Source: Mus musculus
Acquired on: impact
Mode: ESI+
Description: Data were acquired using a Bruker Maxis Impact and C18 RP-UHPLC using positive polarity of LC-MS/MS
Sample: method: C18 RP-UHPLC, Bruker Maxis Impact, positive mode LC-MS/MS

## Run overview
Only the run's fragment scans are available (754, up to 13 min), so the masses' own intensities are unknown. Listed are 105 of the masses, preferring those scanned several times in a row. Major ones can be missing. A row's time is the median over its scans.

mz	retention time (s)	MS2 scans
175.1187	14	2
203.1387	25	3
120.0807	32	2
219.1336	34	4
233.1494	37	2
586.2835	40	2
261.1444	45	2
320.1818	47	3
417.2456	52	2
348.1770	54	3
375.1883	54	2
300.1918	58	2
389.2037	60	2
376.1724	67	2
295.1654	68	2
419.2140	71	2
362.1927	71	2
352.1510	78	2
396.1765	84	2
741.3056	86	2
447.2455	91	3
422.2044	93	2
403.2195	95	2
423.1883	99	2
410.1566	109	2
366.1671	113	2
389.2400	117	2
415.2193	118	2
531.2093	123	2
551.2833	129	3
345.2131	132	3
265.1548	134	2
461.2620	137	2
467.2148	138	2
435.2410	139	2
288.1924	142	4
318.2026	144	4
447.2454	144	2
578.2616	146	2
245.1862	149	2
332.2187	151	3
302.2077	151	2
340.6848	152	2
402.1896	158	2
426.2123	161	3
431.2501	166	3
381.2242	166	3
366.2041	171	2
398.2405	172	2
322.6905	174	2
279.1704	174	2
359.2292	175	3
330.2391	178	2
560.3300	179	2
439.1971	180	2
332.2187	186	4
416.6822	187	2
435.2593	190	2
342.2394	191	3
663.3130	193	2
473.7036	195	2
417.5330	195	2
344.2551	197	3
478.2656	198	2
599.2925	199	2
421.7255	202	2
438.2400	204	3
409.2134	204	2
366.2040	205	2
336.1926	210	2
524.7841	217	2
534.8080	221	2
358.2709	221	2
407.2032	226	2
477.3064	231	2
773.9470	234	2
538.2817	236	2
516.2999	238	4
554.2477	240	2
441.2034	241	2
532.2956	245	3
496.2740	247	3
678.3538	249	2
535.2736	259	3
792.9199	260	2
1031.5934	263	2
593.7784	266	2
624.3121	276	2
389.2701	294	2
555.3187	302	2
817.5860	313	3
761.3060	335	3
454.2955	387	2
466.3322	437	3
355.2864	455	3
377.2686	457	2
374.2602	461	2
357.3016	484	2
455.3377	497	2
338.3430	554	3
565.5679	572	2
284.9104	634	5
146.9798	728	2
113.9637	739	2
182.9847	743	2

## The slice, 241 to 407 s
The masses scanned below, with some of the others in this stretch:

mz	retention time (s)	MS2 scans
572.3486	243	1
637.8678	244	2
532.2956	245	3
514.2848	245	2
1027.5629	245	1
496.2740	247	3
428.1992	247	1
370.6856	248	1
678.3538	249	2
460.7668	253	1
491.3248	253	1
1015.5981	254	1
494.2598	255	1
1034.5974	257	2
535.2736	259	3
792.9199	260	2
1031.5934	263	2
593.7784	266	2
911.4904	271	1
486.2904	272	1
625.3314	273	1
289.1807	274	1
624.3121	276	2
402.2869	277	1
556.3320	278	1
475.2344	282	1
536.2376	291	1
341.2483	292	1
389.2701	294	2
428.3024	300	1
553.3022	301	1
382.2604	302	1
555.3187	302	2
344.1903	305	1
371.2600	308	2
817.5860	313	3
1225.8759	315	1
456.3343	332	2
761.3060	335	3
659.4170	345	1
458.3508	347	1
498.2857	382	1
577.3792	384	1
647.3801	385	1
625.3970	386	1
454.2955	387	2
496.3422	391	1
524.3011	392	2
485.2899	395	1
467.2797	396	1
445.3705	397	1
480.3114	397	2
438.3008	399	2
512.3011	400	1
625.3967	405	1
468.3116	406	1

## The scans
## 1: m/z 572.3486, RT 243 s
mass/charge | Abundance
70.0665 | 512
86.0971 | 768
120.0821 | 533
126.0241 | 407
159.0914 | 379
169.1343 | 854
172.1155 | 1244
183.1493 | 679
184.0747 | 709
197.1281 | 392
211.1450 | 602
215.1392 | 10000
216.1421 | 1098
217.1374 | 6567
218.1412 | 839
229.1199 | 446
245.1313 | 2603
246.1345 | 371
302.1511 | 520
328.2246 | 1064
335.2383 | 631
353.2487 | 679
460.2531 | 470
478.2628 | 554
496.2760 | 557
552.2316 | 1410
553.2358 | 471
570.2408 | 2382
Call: Ion C27H50N5O6S+, likely [M+H]+ of C27H49N5O6S; structure open.
Peak assignments:
m/z 70.0665 C4H8N+
m/z 86.0971 C5H12N+
m/z 169.1343 C9H17N2O+
m/z 172.1155 C9H18NS+
m/z 183.1493 C10H19N2O+
m/z 211.1450 C11H19N2O2+
m/z 215.1392 C10H19N2O3+
m/z 217.1374 C10H21N2OS+
m/z 229.1199 C10H17N2O4+
m/z 328.2246 C16H30N3O4+

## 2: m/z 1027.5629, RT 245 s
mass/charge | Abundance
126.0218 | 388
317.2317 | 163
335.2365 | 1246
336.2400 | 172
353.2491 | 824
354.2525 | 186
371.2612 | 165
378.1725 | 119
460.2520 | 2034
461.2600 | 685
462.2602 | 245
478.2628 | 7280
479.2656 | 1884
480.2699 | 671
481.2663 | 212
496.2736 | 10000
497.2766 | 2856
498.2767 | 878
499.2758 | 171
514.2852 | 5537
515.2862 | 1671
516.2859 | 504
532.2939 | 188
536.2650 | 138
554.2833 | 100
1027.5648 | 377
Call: Ion formula C52H87N2O14S2+; adduct and structure open. Class: Steroids and steroid derivatives.

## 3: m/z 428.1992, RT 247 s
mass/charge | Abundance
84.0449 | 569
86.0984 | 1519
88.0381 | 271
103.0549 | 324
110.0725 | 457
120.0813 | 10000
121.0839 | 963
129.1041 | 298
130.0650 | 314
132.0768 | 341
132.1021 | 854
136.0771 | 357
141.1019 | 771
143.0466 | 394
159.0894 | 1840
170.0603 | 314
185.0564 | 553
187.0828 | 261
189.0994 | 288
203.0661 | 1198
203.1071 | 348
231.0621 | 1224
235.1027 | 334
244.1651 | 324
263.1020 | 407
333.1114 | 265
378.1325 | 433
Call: Fragments with one fitting formula: 84.0449 C4H6NO+.

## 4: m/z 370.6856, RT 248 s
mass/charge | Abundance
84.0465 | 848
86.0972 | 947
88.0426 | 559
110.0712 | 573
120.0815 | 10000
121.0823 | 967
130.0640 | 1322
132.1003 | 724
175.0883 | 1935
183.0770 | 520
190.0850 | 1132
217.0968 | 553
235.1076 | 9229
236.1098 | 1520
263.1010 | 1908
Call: Fragments with one fitting formula: 86.0972 C5H12N+.

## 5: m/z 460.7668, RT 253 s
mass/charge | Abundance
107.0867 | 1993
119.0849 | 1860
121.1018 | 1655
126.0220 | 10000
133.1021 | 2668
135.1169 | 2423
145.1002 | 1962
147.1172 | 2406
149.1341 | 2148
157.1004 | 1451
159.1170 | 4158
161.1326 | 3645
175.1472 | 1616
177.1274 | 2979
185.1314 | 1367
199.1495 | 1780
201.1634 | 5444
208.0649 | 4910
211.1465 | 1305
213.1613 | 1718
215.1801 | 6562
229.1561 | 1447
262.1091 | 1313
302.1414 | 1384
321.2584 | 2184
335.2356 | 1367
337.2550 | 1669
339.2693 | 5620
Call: Fragments with one fitting formula: 161.1326 C12H17+, 159.1170 C12H15+, 147.1172 C11H15+, 135.1169 C10H15+, 133.1021 C10H13+, 121.1018 C9H13+, 107.0867 C8H11+.

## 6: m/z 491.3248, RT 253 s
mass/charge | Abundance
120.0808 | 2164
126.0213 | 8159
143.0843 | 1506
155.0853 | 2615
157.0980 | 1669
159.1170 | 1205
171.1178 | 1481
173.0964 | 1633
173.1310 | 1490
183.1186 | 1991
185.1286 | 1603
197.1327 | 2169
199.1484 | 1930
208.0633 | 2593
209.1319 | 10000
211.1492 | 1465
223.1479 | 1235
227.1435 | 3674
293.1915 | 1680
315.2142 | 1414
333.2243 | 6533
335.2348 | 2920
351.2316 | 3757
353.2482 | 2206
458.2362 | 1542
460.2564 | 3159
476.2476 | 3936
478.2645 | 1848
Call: Ion C26H43N4O5+, likely [M+H]+ of C26H42N4O5; structure open. A better scan would help confirm this.
Peak assignments:
m/z 155.0853 C12H11+
m/z 157.0980 C7H13N2O2+
m/z 159.1170 C12H15+
m/z 171.1178 C13H15+
m/z 173.0964 C12H13O+
m/z 185.1286 C9H17N2O2+
m/z 197.1327 C15H17+
m/z 199.1484 C15H19+
m/z 208.0633 C13H8N2O+•
m/z 209.1319 C16H17+
m/z 211.1492 C16H19+
m/z 223.1479 C17H19+
m/z 227.1435 C16H19O+
m/z 333.2243 C24H29O+
m/z 335.2348 C19H31N2O3+
m/z 351.2316 C24H31O2+
m/z 353.2482 C24H33O2+

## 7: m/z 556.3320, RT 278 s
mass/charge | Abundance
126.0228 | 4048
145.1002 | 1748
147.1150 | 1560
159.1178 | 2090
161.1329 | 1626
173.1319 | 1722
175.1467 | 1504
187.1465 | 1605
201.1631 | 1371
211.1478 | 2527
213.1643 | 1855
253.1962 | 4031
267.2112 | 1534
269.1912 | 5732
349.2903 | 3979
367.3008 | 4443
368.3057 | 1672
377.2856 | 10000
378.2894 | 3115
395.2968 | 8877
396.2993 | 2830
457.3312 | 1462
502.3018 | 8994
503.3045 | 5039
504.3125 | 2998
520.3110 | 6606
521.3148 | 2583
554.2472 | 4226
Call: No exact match. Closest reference: a known compound, CC(C=CC(=O)NCCS(=O)(=O)O)C1CCC2C3C(O)C(O)C4CC(O)CCC4(C)C3CCC12C ([M+H]+ 514.2833), shifted by +42.0470 (+C3H6). Likely C29H49NO7S, observed as [M+H]+. The scaffold is a hypothesis.
Peak assignments:
m/z 126.0228 C2H8NO3S+
m/z 145.1002 C11H13+
m/z 159.1178 C12H15+
m/z 161.1329 C12H17+
m/z 173.1319 C13H17+
m/z 201.1631 C15H21+
m/z 211.1478 C16H19+
m/z 213.1643 C16H21+
m/z 253.1962 C19H25+
m/z 267.2112 C20H27+
m/z 269.1912 C19H25O+
m/z 502.3018 C29H44NO4S+ (3 H2O lost)
m/z 520.3110 C29H46NO5S+ (2 H2O lost)

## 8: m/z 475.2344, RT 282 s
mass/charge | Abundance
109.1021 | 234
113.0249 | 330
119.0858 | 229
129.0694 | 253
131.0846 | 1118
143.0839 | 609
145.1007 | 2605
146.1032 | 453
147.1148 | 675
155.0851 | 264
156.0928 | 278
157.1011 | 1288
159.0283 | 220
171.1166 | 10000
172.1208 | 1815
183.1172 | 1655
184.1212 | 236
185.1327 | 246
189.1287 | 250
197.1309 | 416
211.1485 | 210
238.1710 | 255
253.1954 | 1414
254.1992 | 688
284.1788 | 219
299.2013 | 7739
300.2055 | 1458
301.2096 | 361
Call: Ion C26H35O8+, likely [M+H]+ of C26H34O8; structure open.
Peak assignments:
m/z 131.0846 C10H11+
m/z 145.1007 C11H13+
m/z 157.1011 C12H13+
m/z 171.1166 C13H15+
m/z 183.1172 C14H15+
m/z 253.1954 C19H25+
m/z 299.2013 C20H27O2+

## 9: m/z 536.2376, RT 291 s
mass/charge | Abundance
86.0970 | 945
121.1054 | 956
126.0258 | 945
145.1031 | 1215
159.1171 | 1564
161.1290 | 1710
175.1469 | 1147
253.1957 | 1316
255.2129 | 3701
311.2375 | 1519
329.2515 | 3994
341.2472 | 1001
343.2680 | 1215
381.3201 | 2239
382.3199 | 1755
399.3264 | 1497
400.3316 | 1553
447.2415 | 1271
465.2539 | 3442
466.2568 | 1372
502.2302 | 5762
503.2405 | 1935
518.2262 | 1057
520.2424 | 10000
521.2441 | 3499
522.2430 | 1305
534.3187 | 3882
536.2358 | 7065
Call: Losses from the precursor: H2O to 518.2262. Fragments with one fitting formula: 159.1171 C12H15+, 86.0970 C5H12N+.

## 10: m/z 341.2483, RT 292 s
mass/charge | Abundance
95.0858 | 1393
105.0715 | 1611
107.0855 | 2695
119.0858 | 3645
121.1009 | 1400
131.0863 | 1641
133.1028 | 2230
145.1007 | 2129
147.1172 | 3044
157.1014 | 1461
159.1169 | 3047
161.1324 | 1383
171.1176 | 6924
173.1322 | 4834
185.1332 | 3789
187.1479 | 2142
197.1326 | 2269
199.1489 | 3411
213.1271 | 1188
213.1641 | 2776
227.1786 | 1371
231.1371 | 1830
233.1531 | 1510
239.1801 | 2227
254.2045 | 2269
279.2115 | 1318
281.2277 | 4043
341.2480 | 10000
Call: Ion formula C23H33O2+; adduct and structure open. Class: Steroids and steroid derivatives.
Peak assignments:
m/z 95.0858 C7H11+
m/z 107.0855 C8H11+
m/z 119.0858 C9H11+
m/z 121.1009 C9H13+
m/z 131.0863 C10H11+
m/z 145.1007 C11H13+
m/z 147.1172 C11H15+
m/z 157.1014 C12H13+
m/z 159.1169 C12H15+
m/z 161.1324 C12H17+
m/z 171.1176 C13H15+
m/z 173.1322 C13H17+
m/z 185.1332 C14H17+
m/z 187.1479 C14H19+
m/z 197.1326 C15H17+
m/z 199.1489 C15H19+
m/z 213.1271 C15H17O+
m/z 213.1641 C16H21+
m/z 227.1786 C17H23+
m/z 231.1371 C15H19O2+
m/z 233.1531 C15H21O2+
m/z 239.1801 C18H23+
m/z 254.2045 C19H26+•
m/z 279.2115 C21H27+ (C2H6O2 lost)
m/z 281.2277 C21H29+ (C2H4O2 lost)
m/z 341.2480 C23H33O2+ (precursor)

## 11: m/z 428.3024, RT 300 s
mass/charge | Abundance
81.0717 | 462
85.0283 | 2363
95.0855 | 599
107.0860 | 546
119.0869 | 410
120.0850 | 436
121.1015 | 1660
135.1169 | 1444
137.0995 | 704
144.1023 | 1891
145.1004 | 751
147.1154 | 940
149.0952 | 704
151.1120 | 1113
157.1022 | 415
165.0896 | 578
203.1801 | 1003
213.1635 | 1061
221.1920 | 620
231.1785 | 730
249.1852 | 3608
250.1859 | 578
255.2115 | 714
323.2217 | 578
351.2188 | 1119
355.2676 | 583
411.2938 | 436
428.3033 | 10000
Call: acylcarnitine; CAR 16:2;O2; C23H41NO6; [M+H]+. Only the carbons, unsaturation and extra oxygens of the chain are known.
Peak assignments:
m/z 85.0283 C4H5O2+
m/z 95.0855 C7H11+
m/z 107.0860 C8H11+
m/z 119.0869 C9H11+
m/z 121.1015 C9H13+
m/z 135.1169 C10H15+
m/z 144.1023 C7H14NO2+
m/z 145.1004 C11H13+
m/z 149.0952 C10H13O+
m/z 151.1120 C10H15O+
m/z 157.1022 C12H13+
m/z 203.1801 C15H23+
m/z 213.1635 C16H21+
m/z 221.1920 C15H25O+
m/z 249.1852 C16H25O2+
m/z 323.2217 C19H31O4+
m/z 351.2188 C20H31O5+
m/z 428.3033 C23H42NO6+ (precursor)

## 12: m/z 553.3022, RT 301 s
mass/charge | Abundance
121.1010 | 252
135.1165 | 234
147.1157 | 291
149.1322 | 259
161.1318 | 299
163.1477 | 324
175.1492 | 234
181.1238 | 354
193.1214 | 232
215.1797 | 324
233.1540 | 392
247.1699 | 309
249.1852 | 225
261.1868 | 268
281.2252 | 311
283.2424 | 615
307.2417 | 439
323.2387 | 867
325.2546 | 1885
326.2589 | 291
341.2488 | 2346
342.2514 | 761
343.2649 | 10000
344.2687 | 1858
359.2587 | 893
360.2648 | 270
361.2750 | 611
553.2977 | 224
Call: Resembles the [M+H-H2O]+ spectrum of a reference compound (CC(CC(=O)O)C1CCC2C3C(O)CC4CC(OC5OC(C(=O)O)C(O)C(O)C5O)CCC4(C)C3CCC12C, m/z 537.3058); the precursor differs by +O. That gives C29H45O10+. The scaffold is a hypothesis.
Peak assignments:
m/z 121.1010 C9H13+
m/z 135.1165 C10H15+
m/z 149.1322 C11H17+
m/z 161.1318 C12H17+
m/z 163.1477 C12H19+
m/z 175.1492 C13H19+
m/z 181.1238 C11H17O2+
m/z 193.1214 C12H17O2+
m/z 215.1797 C16H23+
m/z 233.1540 C15H21O2+
m/z 247.1699 C16H23O2+
m/z 261.1868 C17H25O2+
m/z 281.2252 C21H29+
m/z 283.2424 C21H31+
m/z 307.2417 C23H31+
m/z 323.2387 C23H31O+
m/z 325.2546 C23H33O+
m/z 341.2488 C23H33O2+
m/z 343.2649 C23H35O2+
m/z 359.2587 C23H35O3+
m/z 553.2977 C29H45O10+ (precursor)

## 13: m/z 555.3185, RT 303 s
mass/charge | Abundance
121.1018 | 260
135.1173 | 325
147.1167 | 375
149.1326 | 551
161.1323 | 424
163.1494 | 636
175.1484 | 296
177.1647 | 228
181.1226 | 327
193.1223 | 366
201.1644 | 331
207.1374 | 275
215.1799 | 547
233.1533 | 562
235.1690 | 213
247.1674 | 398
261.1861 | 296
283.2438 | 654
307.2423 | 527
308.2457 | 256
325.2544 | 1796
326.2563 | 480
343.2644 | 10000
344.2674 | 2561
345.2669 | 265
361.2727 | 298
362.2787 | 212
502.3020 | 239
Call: [M+H]+ of C29H46O10: CC(CC(=O)O)C1CCC2C3C(O)CC4CC(OC5OC(C(=O)O)C(O)C(O)C5O)CCC4(C)C3CCC12C, or an isomer much like it. Class: Steroids and steroid derivatives.
Structure candidates for C29H46O10 [M+H]+, most likely first:
0.44 CC(CC(=O)O)C1CCC2C3C(O)CC4CC(OC5OC(C(=O)O)C(O)C(O)C5O)CCC4(C)C3CCC12C
0.06 CC(CC(=O)OC1OC(C(=O)O)C(O)C(O)C1O)C1CCC2C3C(O)CC4CC(O)CCC4(C)C3CCC12C
0.05 CC(CC(=O)O)C1CCC2C3CCC4CC(OC5OC(C(=O)O)C(O)C(O)C5O)CCC4(C)C3CC(O)C12C (in silico)
0.45 none of these
Peak assignments:
m/z 149.1326 C11H17+
m/z 161.1323 C12H17+
m/z 163.1494 C12H19+
m/z 215.1799 C16H23+
m/z 233.1533 C15H21O2+
m/z 283.2438 C21H31+
m/z 325.2544 C23H33O+
m/z 343.2644 C23H35O2+

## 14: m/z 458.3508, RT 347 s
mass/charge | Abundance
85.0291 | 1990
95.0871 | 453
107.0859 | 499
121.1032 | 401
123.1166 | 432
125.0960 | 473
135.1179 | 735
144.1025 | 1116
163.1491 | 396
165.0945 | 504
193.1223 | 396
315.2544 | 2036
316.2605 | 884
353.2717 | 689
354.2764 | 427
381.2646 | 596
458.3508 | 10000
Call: Fragments are those of a acylcarnitine. Mass fits CAR 18:1;O2, C25H47NO6, as [M+H]+.
Peak assignments:
m/z 85.0291 C4H5O2+
m/z 107.0859 C8H11+
m/z 123.1166 C9H15+
m/z 125.0960 C8H13O+
m/z 135.1179 C10H15+
m/z 144.1025 C7H14NO2+
m/z 163.1491 C12H19+
m/z 193.1223 C12H17O2+
m/z 315.2544 C18H35O4+
m/z 381.2646 C22H37O5+
m/z 458.3508 C25H48NO6+ (precursor)

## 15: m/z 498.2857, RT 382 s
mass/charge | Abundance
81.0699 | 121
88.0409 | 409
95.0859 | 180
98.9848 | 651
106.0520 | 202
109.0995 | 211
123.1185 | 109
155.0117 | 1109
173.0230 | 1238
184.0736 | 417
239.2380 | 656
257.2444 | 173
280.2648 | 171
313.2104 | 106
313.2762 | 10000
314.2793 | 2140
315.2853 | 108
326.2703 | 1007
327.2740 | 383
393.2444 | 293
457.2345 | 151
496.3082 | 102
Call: Probably LPS 16:0, C22H44NO9P, as [M+H]+.
Peak assignments:
m/z 98.9848 H4O4P+
m/z 155.0117 C3H8O5P+
m/z 184.0736 C5H15NO4P+
m/z 239.2380 C16H31O+
m/z 313.2762 C19H37O3+
m/z 326.2703 C19H36NO3+

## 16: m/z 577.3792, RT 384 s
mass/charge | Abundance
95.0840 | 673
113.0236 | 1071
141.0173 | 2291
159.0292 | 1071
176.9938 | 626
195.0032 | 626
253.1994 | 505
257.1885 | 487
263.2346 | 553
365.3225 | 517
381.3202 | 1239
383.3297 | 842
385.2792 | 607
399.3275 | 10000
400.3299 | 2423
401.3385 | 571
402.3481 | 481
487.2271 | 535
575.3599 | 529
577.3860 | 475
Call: Best ion formula, uncertain: C33H53O8+. A better scan would help confirm this.
Peak assignments:
m/z 113.0236 C5H5O3+
m/z 141.0173 C6H5O4+
m/z 159.0292 C6H7O5+
m/z 257.1885 C18H25O+
m/z 365.3225 C27H41+
m/z 383.3297 C27H43O+
m/z 399.3275 C27H43O2+

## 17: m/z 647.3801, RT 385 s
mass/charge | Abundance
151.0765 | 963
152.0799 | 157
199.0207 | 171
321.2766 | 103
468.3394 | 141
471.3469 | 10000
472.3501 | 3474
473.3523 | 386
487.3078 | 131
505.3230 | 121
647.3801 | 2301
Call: Ion C34H56NaO10+, likely [M+Na]+ of C34H56O10; structure open.
Peak assignments:
m/z 151.0765 C9H11O2+
m/z 647.3801 C34H56NaO10+ (precursor)

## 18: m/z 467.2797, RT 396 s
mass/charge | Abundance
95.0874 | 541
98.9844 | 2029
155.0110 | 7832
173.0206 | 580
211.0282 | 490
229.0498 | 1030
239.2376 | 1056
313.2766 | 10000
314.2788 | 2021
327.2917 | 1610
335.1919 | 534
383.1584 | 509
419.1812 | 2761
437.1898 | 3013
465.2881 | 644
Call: Ion formula C22H44O8P+; adduct and structure open. Class: Glycerophospholipids.
Peak assignments:
m/z 98.9844 H4O4P+
m/z 155.0110 C3H8O5P+
m/z 173.0206 C3H10O6P+
m/z 239.2376 C16H31O+
m/z 313.2766 C19H37O3+
m/z 327.2917 C20H39O3+

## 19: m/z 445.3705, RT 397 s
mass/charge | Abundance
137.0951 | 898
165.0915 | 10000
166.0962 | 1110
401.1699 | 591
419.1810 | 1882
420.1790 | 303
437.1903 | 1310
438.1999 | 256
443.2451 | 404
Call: Best ion formula, uncertain: C29H49O3+. A better scan would help confirm this.
Peak assignments:
m/z 137.0951 C9H13O+
m/z 165.0915 C10H13O2+

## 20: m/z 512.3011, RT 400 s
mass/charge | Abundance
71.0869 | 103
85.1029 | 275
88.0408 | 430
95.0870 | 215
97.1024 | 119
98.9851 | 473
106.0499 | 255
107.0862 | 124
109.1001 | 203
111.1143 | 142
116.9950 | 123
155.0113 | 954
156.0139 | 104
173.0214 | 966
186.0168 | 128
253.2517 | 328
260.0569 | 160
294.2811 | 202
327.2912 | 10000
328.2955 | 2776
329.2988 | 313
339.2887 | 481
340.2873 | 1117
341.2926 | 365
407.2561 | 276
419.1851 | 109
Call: Probably LPS 17:0, C23H46NO9P, as [M+H]+.
Peak assignments:
m/z 98.9851 H4O4P+
m/z 155.0113 C3H8O5P+
m/z 173.0214 C3H10O6P+
m/z 327.2912 C20H39O3+
m/z 339.2887 C21H39O3+
m/z 340.2873 C20H38NO3+

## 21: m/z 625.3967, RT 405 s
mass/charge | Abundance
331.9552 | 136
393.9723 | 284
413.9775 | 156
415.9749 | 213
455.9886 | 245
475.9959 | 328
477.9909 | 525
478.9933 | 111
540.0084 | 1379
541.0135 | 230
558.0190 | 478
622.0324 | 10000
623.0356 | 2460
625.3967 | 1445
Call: Best ion formula, uncertain: C34H57O10+. The call may need more than this one scan. Some main peaks are unassigned, so the spectrum may be mixed.

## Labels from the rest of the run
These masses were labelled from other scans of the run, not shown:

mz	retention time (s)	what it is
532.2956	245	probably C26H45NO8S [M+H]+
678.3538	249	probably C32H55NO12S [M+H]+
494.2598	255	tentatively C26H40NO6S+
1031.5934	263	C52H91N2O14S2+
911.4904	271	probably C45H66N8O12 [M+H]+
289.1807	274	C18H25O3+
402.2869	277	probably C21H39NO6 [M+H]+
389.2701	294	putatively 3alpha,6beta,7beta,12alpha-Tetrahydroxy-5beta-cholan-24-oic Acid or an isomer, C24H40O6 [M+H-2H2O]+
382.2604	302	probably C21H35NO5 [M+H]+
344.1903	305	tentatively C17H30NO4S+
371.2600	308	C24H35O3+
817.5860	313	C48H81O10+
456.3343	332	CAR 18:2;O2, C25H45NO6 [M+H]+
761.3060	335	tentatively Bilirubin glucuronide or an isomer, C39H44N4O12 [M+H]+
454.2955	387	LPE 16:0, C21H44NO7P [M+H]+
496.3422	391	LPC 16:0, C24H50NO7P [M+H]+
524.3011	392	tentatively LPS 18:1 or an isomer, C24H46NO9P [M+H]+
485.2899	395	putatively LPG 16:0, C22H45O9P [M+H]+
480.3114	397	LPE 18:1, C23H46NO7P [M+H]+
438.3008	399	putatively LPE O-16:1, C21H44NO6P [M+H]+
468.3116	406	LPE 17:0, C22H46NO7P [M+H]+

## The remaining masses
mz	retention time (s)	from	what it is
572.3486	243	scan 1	probably C27H49N5O6S [M+H]+
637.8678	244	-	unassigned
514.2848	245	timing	probably [M+H-H2O]+ of the molecule that gives 532.2956 (C26H45NO8S)
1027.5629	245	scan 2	C52H87N2O14S2+
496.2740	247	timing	probably [M+H-2H2O]+ of the molecule that gives 532.2956 (C26H45NO8S)
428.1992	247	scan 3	unassigned
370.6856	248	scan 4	unassigned
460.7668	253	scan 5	unassigned
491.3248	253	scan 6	probably C26H42N4O5 [M+H]+
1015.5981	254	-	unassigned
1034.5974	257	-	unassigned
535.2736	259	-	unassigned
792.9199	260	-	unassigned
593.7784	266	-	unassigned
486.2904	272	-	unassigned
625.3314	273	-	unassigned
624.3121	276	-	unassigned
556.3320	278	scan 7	probably C29H49NO7S [M+H]+
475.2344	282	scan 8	probably C26H34O8 [M+H]+
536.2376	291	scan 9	unassigned
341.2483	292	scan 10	C23H33O2+
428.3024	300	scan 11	CAR 16:2;O2, C23H41NO6 [M+H]+
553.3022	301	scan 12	C29H45O10+
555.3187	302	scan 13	CC(CC(=O)O)C1CCC2C3C(O)CC4CC(OC5OC(C(=O)O)C(O)C(O)C5O)CCC4(C)C3CCC12C or an isomer, C29H46O10 [M+H]+
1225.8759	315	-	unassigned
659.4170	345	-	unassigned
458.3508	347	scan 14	CAR 18:1;O2, C25H47NO6 [M+H]+
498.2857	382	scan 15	likely LPS 16:0, C22H44NO9P [M+H]+
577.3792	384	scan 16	tentatively C33H53O8+
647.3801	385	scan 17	probably C34H56O10 [M+Na]+
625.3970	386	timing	probably [M+H]+ of the molecule that gives 647.3801 (C34H56O10)
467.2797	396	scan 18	C22H44O8P+
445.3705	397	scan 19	tentatively C29H49O3+
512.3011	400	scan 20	likely LPS 17:0, C23H46NO9P [M+H]+
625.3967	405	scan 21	tentatively C34H57O10+ (the spectrum may be mixed)

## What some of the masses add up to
- At 245 s, 3 masses probably come from one molecule, C26H45NO8S: 532.2956 [M+H]+, 514.2848 [M+H-H2O]+ and 496.2740 [M+H-2H2O]+.
- At 385 s, 2 masses probably come from one molecule, C34H56O10: 647.3801 [M+Na]+ and 625.3970 [M+H]+.